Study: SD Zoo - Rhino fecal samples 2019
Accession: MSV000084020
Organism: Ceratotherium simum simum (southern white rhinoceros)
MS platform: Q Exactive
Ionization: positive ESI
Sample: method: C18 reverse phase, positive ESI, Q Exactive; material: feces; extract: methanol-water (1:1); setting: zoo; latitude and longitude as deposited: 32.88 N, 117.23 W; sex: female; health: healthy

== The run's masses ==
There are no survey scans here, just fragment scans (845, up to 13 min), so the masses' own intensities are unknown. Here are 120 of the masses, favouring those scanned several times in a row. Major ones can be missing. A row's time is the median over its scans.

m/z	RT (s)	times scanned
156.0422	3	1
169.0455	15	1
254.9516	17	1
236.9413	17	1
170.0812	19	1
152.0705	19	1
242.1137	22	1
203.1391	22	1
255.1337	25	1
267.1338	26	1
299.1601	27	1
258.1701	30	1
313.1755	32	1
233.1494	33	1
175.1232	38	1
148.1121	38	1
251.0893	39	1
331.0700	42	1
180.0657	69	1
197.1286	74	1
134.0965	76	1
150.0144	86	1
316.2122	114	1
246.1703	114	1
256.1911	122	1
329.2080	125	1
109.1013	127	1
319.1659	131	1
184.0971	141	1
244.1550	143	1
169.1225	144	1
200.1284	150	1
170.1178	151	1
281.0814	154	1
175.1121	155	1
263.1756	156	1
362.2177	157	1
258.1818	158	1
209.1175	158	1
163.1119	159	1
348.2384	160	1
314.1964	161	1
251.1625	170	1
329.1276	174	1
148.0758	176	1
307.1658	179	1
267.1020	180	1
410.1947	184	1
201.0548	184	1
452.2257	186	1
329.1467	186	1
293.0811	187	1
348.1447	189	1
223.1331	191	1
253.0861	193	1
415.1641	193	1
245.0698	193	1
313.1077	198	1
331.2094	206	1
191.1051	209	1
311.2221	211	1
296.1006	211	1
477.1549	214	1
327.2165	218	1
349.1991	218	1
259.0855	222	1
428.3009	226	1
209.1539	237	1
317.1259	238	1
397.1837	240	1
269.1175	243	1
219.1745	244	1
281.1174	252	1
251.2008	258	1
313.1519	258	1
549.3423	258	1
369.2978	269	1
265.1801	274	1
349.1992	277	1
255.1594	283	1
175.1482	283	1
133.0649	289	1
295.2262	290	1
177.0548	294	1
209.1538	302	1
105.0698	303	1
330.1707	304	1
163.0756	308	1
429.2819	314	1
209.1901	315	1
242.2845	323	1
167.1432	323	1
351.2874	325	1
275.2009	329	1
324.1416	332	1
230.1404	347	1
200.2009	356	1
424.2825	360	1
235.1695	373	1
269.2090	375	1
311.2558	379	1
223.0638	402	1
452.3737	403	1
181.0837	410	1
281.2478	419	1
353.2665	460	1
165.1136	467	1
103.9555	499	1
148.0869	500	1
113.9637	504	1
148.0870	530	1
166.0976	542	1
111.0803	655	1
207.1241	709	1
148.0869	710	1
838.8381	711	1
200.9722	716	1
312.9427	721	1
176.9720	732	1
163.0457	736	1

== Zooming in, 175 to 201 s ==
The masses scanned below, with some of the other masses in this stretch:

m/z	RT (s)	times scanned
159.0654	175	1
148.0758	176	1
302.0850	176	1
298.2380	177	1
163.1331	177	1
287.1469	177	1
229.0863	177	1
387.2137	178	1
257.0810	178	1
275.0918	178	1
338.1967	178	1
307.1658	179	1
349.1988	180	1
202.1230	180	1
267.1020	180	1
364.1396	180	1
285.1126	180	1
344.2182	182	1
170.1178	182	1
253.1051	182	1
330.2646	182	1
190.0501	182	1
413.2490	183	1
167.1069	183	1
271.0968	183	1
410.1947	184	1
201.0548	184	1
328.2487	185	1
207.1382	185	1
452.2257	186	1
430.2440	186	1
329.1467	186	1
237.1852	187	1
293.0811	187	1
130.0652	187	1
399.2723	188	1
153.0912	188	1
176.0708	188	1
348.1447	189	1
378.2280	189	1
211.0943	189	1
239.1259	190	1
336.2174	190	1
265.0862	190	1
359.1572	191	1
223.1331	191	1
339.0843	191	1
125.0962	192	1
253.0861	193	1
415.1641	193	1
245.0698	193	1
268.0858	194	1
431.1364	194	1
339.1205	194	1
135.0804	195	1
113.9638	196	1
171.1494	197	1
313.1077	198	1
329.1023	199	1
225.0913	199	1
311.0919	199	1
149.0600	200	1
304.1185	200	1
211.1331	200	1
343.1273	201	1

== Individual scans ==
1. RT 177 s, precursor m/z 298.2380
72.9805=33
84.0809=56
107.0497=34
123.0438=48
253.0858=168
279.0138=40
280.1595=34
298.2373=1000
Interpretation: Best ion formula, uncertain: C17H32NO3+. A better scan would help confirm this.

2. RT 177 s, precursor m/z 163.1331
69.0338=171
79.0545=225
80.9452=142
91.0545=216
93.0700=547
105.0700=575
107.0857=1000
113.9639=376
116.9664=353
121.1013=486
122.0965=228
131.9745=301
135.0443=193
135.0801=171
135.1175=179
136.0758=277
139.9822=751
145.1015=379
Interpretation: C8H19O3+; most likely C8H18O3 as [M+H]+. No structure assigned. Much of the strong signal is not assigned to this ion.

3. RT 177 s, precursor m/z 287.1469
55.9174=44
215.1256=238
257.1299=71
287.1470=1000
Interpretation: C12H24NaO6+; most likely C12H24O6 as [M+Na]+. No structure assigned. (p = 0.78).
Chance of each structure for C12H24O6 [M+Na]+: 0.33 18-Crown-6, C1COCCOCCOCCOCCOCCO1; 0.67 not listed
Peak assignments: m/z 287.1470 precursor; m/z 215.1256 C9H20NaO4+ (C3H4O2 lost)

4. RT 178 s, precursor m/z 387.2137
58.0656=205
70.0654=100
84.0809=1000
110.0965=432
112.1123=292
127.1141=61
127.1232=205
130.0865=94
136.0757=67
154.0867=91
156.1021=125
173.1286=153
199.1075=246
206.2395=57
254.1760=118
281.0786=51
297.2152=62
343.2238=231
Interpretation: Precursor loses CO2 to 343.2238. Small ions: 173.1286 C8H17N2O2+, 156.1021 C8H14NO2+, 154.0867 C8H12NO2+, 136.0757 C8H10NO+, 130.0865 C6H12NO2+, 127.1232 C7H15N2+, 112.1123 C7H14N+, 110.0965 C7H12N+, 84.0809 C5H10N+, 70.0654 C4H8N+, 58.0656 C3H8N+. Possible markers: 84.0809 (lysine or pipecolate immonium). Formula candidates: C18H31N2O7+, score 0.09. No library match.

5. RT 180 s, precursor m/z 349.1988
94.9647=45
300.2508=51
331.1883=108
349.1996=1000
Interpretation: Best ion formula, uncertain: C18H30NaO5+. (p = 0.54).
Peak assignments: m/z 349.1996 precursor; m/z 331.1883 C18H28NaO4+ (H2O lost)

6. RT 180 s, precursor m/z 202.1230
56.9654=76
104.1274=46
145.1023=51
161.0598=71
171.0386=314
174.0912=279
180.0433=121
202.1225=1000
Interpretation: Best ion formula, uncertain: C13H16NO+.

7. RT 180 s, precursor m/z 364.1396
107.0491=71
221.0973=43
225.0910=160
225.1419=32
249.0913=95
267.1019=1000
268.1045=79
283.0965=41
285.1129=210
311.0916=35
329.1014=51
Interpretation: Ion formula C18H22NO7+; adduct and structure open. A better scan would help confirm this. (p = 0.93).
Peak assignments: m/z 329.1014 C18H17O6+ (H2O + NH3 lost); m/z 285.1129 C17H17O4+ (CH5NO3 lost); m/z 283.0965 C17H15O4+; m/z 267.1019 C17H15O3+; m/z 249.0913 C17H13O2+; m/z 225.0910 C15H13O2+; m/z 221.0973 C16H13O+; m/z 107.0491 C7H7O+

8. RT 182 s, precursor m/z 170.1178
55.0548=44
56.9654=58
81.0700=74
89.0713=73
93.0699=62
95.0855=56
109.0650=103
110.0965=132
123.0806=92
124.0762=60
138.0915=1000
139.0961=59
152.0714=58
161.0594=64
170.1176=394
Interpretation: C9H16NO2+; most likely C9H15NO2 as [M+H]+. No structure assigned. (p = 0.72).
Peak assignments: m/z 170.1176 precursor; m/z 138.0915 C8H12NO+ (CH4O lost); m/z 124.0762 C7H10NO+ (C2H6O lost); m/z 123.0806 C8H11O+ (CH5NO lost); m/z 110.0965 C7H12N+ (C2H4O2 lost); m/z 109.0650 C7H9O+ (C2H7NO lost); m/z 95.0855 C7H11+ (C2H5NO2 lost); m/z 93.0699 C7H9+ (C2H7NO2 lost); m/z 81.0700 C6H9+ (C3H7NO2 lost); m/z 55.0548 C4H7+

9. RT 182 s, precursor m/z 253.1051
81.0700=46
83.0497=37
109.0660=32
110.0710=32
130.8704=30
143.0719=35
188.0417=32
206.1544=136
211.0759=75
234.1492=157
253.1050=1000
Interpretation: Small ions: 110.0710 C5H8N3+, 83.0497 C5H7O+, 81.0700 C6H9+. Possible markers: 110.0710 (histidine immonium). Formula: undetermined. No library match.

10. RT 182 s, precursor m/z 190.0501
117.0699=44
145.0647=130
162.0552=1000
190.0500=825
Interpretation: Tentatively Kynurenic acid, O=C(O)c1cc(=O)c2ccccc2[nH]1 (C10H7NO3, [M+H]+). (p = 0.52). Class: Quinolines and derivatives.
Chance of each structure for C10H7NO3 [M+H]+: 0.52 Kynurenic acid, O=C(O)c1cc(=O)c2ccccc2[nH]1; 0.07 8-hydroxy-2-quinolinecarboxylic acid, O=C(O)c1ccc2cccc(O)c2n1; 0.41 not listed
Peak assignments: m/z 190.0500 precursor; m/z 162.0552 C9H8NO2+ (CO lost)

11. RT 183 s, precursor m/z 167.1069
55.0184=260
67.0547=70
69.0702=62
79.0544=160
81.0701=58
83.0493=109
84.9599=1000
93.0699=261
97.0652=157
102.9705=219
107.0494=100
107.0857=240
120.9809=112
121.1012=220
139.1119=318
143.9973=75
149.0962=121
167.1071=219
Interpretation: Ion formula C10H15O2+; adduct and structure open. (p = 0.99).
Peak assignments: m/z 167.1071 precursor; m/z 149.0962 C10H13O+ (H2O lost); m/z 139.1119 C9H15O+ (CO lost); m/z 121.1012 C9H13+ (CH2O2 lost); m/z 107.0857 C8H11+ (C2H4O2 lost); m/z 107.0494 C7H7O+ (C3H8O lost); m/z 97.0652 C6H9O+ (C4H6O lost); m/z 93.0699 C7H9+ (C3H6O2 lost); m/z 83.0493 C5H7O+ (C5H8O lost); m/z 81.0701 C6H9+ (C4H6O2 lost); m/z 79.0544 C6H7+ (C4H8O2 lost); m/z 69.0702 C5H9+ (C5H6O2 lost); m/z 67.0547 C5H7+; m/z 55.0184 C3H3O+

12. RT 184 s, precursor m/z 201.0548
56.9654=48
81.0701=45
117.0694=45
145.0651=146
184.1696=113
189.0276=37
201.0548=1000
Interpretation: Best ion formula, uncertain: C12H9O3+.

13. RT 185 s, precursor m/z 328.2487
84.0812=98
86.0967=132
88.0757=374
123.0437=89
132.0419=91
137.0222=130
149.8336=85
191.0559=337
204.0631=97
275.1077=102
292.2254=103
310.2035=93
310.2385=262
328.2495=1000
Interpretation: Best ion formula, uncertain: C18H34NO4+. A better scan would help confirm this. (p = 0.90).
Chance of each structure for C18H33NO4 [M+H]+: 0.18 14-morpholin-4-yl-14-oxotetradecanoic acid, O=C(O)CCCCCCCCCCCCC(=O)N1CCOCC1; 0.82 not listed
Peak assignments: m/z 328.2495 precursor; m/z 310.2385 C18H32NO3+ (H2O lost); m/z 123.0437 C7H7O2+; m/z 88.0757 C4H10NO+; m/z 86.0967 C5H12N+; m/z 84.0812 C5H10N+

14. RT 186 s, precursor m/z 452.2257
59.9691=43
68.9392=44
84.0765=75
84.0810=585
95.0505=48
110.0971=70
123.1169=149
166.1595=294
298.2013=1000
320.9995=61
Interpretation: C21H35NNaO8+; most likely C21H35NO8 as [M+Na]+. No structure assigned. A better scan would help confirm this. (p = 0.73).
Chance of each structure for C21H35NO8 [M+Na]+: 0.37 COC(=O)CCC(=O)OCCN1C(C)(C)CC(OC(=O)CCC(=O)OC)CC1(C)C; 0.63 not listed
Peak assignments: m/z 298.2013 C16H28NO4+; m/z 166.1595 C11H20N+; m/z 123.1169 C9H15+; m/z 110.0971 C7H12N+; m/z 84.0810 C5H10N+

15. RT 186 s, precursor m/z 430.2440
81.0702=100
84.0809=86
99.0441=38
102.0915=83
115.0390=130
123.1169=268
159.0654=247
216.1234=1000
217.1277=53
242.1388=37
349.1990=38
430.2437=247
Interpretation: Appears at about the same time as scan 14, and the two masses fit one molecule, C21H35NO8, as [M+Na]+ there and [M+H]+ here. [M+H]+ of C21H35NO8, probably COC(=O)CCC(=O)OCCN1C(C)(C)CC(OC(=O)CCC(=O)OC)CC1(C)C. (p = 0.78).
Chance of each structure for C21H35NO8 [M+H]+: 0.78 COC(=O)CCC(=O)OCCN1C(C)(C)CC(OC(=O)CCC(=O)OC)CC1(C)C; 0.22 not listed
Peak assignments: m/z 430.2437 precursor; m/z 216.1234 C10H18NO4+; m/z 159.0654 C7H11O4+ (*CCOC(=O)CCC(=O)OC); m/z 123.1169 C9H15+; m/z 115.0390 C5H7O3+ (*C(=O)CCC(=O)OC); m/z 102.0915 C5H12NO+; m/z 84.0809 C5H10N+ tetrahydropyridinium (piperidine type); m/z 81.0702 C6H9+

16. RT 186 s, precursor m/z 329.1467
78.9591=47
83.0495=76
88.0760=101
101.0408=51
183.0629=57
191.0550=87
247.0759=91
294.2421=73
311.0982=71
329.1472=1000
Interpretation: Best ion formula, uncertain: C16H22N2NaO4+. A better scan would help confirm this.

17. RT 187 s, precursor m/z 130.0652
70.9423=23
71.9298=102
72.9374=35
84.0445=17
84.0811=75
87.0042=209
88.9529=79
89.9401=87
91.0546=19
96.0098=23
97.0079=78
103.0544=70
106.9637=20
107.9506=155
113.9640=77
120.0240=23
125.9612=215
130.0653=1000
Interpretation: Best ion formula, uncertain: C9H8N+.

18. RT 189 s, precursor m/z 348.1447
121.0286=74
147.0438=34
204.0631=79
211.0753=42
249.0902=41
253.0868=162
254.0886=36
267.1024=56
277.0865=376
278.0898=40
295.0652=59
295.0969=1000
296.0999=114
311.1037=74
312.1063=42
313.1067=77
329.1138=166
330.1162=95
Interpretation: C18H22NO6+; most likely C18H18O6 as [M+NH4]+. No structure assigned. (p = 0.84).
Chance of each structure for C18H18O6 [M+NH4]+: 0.12 O=C(O)CCc1ccc(O)c(-c2cc(CCC(=O)O)ccc2O)c1; 0.88 not listed
Peak assignments: m/z 313.1067 C18H17O5+ (H2O + NH3 lost); m/z 295.0969 C18H15O4+ (2 H2O + NH3 lost); m/z 277.0865 C18H13O3+; m/z 267.1024 C17H15O3+; m/z 253.0868 C16H13O3+; m/z 211.0753 C14H11O2+; m/z 121.0286 C7H5O2+

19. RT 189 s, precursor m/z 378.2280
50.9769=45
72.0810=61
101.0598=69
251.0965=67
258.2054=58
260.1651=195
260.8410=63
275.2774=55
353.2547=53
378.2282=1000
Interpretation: Best ion formula, uncertain: C21H32NO5+.

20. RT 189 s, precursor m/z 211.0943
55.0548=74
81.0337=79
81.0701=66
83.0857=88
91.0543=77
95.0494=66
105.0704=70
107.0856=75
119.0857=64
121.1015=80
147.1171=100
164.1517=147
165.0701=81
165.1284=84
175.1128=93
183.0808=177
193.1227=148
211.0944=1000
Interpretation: C9H16NaO4+; most likely C9H16O4 as [M+Na]+. No structure assigned.

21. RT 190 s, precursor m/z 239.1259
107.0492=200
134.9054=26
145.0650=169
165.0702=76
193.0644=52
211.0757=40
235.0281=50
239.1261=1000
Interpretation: Best ion formula, uncertain: C11H20NaO4+. A better scan would help confirm this.

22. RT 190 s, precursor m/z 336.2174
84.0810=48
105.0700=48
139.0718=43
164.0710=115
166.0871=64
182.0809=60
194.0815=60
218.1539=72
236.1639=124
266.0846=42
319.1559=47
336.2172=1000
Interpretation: Best ion formula, uncertain: C19H30NO4+. (p = 0.74).
Chance of each structure for C19H29NO4 [M+H]+: 0.14 COc1ccc(C(CO)C2CCCCN2C(=O)OC(C)(C)C)cc1; 0.06 CC(C)(C)OC(=O)NC(CC(=O)O)Cc1ccc(C(C)(C)C)cc1; 0.03 2-(decanoylamino)-3-hydroxy-3-phenylpropanoic acid, CCCCCCCCCC(=O)NC(C(=O)O)C(O)c1ccccc1; 0.77 not listed
Peak assignments: m/z 336.2172 precursor; m/z 236.1639 C14H22NO2+; m/z 218.1539 C14H20NO+; m/z 194.0815 C10H12NO3+; m/z 182.0809 C9H12NO3+; m/z 166.0871 C9H12NO2+; m/z 164.0710 C9H10NO2+; m/z 105.0700 C8H9+; m/z 84.0810 C5H10N+

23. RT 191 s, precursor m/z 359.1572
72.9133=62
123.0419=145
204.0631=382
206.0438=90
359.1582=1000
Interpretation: Best ion formula, uncertain: C17H24N2NaO5+. A better scan would help confirm this. (p = 0.69).
Peak assignments: m/z 359.1582 precursor; m/z 204.0631 C9H11NNaO3+; m/z 123.0419 C5H8NaO2+

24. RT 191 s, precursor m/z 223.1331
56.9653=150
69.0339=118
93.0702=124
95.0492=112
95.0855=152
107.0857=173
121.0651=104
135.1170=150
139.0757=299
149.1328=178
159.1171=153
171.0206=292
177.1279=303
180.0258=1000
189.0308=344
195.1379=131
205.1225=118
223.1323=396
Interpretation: Ion formula C13H19O3+; adduct and structure open. (p = 1.00).
Peak assignments: m/z 223.1323 precursor; m/z 205.1225 C13H17O2+ (H2O lost); m/z 195.1379 C12H19O2+ (CO lost); m/z 177.1279 C12H17O+ (CH2O2 lost); m/z 159.1171 C12H15+ (CH2O2 + H2O lost); m/z 149.1328 C11H17+ (C2H2O3 lost); m/z 139.0757 C8H11O2+ (C5H8O lost); m/z 135.1170 C10H15+ (C3H4O3 lost); m/z 121.0651 C8H9O+; m/z 107.0857 C8H11+; m/z 95.0855 C7H11+; m/z 95.0492 C6H7O+; m/z 93.0702 C7H9+; m/z 69.0339 C4H5O+

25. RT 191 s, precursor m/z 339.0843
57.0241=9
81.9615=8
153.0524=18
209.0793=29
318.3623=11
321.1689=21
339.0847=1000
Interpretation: Best ion formula, uncertain: C17H16NaO6+. A better scan would help confirm this.

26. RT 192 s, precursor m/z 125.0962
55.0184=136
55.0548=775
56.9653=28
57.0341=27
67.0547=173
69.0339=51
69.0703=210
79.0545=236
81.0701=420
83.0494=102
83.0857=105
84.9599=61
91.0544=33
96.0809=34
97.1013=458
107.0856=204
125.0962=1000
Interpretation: C8H13O+; most likely C8H12O as [M+H]+. No structure assigned. (p = 0.79).
Peak assignments: m/z 125.0962 precursor; m/z 107.0856 C8H11+ (H2O lost); m/z 97.1013 C7H13+ (CO lost); m/z 91.0544 C7H7+; m/z 83.0857 C6H11+ (C2H2O lost); m/z 83.0494 C5H7O+ (C3H6 lost); m/z 81.0701 C6H9+ (C2H4O lost); m/z 79.0545 C6H7+ (C2H6O lost); m/z 69.0703 C5H9+ (C3H4O lost); m/z 69.0339 C4H5O+ (C4H8 lost); m/z 67.0547 C5H7+ (C3H6O lost); m/z 55.0548 C4H7+ (C4H6O lost); m/z 55.0184 C3H3O+ (C5H10 lost)

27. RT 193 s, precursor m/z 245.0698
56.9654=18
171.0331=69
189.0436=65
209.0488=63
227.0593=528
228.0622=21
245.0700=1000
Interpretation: Likely metal adduct ion. (p = 0.92)

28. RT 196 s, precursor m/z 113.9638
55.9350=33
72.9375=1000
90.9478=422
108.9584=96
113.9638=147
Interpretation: Likely iron adduct ion: FeC2H4NO+. (p = 0.97)

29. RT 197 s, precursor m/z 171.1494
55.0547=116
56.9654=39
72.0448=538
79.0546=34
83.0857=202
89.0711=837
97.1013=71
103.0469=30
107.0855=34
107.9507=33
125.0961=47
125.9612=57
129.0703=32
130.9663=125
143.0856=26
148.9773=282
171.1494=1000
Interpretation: C9H19N2O+; most likely C9H18N2O as [M+H]+. No structure assigned. (p = 0.87).
Chance of each structure for C9H18N2O [M+H]+: 0.49 3-Cyclohexyl-1,1-dimethylurea, CN(C)C(=O)NC1CCCCC1; 0.51 not listed
Peak assignments: m/z 171.1494 precursor; m/z 125.0961 C8H13O+ (CH6N2 lost); m/z 107.0855 C8H11+; m/z 97.1013 C7H13+ (C2H6N2O lost); m/z 89.0711 C3H9N2O+ (C6H10 lost); m/z 83.0857 C6H11+ (C3H8N2O lost); m/z 79.0546 C6H7+; m/z 72.0448 C3H6NO+ (C6H13N lost); m/z 55.0547 C4H7+

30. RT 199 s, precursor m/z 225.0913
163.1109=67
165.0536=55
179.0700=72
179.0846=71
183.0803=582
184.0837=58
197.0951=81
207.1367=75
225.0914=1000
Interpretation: Best ion formula, uncertain: C15H13O2+. (p = 0.51).
Chance of each structure for C15H12O2 [M+H]+: 0.12 1-(1-hydroxy-4-prop-2-ynylnaphthalen-2-yl)ethanone, C#CCc1cc(C(C)=O)c(O)c2ccccc12; 0.88 not listed
Peak assignments: m/z 225.0914 precursor; m/z 183.0803 C13H11O+ (C2H2O lost)

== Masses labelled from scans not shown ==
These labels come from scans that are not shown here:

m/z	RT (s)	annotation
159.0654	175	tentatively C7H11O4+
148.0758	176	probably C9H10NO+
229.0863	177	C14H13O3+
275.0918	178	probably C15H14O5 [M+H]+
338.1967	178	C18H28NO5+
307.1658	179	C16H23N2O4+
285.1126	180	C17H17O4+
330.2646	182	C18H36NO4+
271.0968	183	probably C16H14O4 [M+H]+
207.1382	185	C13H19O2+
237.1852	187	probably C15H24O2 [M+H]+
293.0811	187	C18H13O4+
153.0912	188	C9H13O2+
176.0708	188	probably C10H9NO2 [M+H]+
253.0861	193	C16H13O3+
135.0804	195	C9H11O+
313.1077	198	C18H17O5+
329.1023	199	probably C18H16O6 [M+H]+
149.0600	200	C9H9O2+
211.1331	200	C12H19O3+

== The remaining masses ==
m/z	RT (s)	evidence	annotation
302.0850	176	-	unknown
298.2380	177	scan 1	tentatively C17H32NO3+
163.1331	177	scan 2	probably C8H18O3 [M+H]+ (the spectrum may be mixed)
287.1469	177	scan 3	probably C12H24O6 [M+Na]+
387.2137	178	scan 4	unknown
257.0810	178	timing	probably [M+H-H2O]+ of the molecule that gives 275.0918 (C15H14O5)
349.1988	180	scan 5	tentatively C18H30NaO5+
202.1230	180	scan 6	tentatively C13H16NO+
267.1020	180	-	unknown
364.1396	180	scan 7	probably C18H22NO7+
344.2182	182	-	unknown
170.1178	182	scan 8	probably C9H15NO2 [M+H]+
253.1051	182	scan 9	unknown
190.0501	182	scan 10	tentatively Kynurenic acid, C10H7NO3 [M+H]+
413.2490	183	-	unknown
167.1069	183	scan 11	C10H15O2+
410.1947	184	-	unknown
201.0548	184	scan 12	tentatively C12H9O3+
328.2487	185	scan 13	tentatively C18H34NO4+
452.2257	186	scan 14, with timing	probably [M+Na]+ of the molecule that gives 430.2440 (C21H35NO8), usually a lab contaminant
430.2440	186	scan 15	likely COC(=O)CCC(=O)OCCN1C(C)(C)CC(OC(=O)CCC(=O)OC)CC1(C)C, C21H35NO8 [M+H]+, usually a lab contaminant
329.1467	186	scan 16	tentatively C16H22N2NaO4+
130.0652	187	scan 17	tentatively C9H8N+
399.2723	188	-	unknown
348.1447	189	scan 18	probably C18H18O6 [M+NH4]+
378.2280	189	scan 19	tentatively C21H32NO5+
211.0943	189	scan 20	probably C9H16O4 [M+Na]+
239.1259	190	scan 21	tentatively C11H20NaO4+
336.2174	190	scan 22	tentatively C19H30NO4+
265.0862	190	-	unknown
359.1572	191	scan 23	tentatively C17H24N2NaO5+
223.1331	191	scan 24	C13H19O3+
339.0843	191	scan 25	tentatively C17H16NaO6+
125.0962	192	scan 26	probably C8H12O [M+H]+
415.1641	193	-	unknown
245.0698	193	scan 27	probably a metal adduct ion
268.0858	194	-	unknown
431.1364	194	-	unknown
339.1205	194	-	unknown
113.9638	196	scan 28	probably an iron adduct ion
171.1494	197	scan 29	probably C9H18N2O [M+H]+
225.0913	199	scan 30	tentatively C15H13O2+
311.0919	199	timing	probably [M+H-H2O]+ of the molecule that gives 329.1023 (C18H16O6)
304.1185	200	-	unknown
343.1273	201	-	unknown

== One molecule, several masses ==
- At 178 s, 2 masses probably come from one molecule, C15H14O5: 275.0918 [M+H]+ and 257.0810 [M+H-H2O]+.
- At 186 s, 2 masses probably come from one molecule, likely COC(=O)CCC(=O)OCCN1C(C)(C)CC(OC(=O)CCC(=O)OC)CC1(C)C (C21H35NO8), usually a lab contaminant: 430.2440 [M+H]+ and 452.2257 [M+Na]+.
- At 199 s, 2 masses probably come from one molecule, C18H16O6: 329.1023 [M+H]+ and 311.0919 [M+H-H2O]+.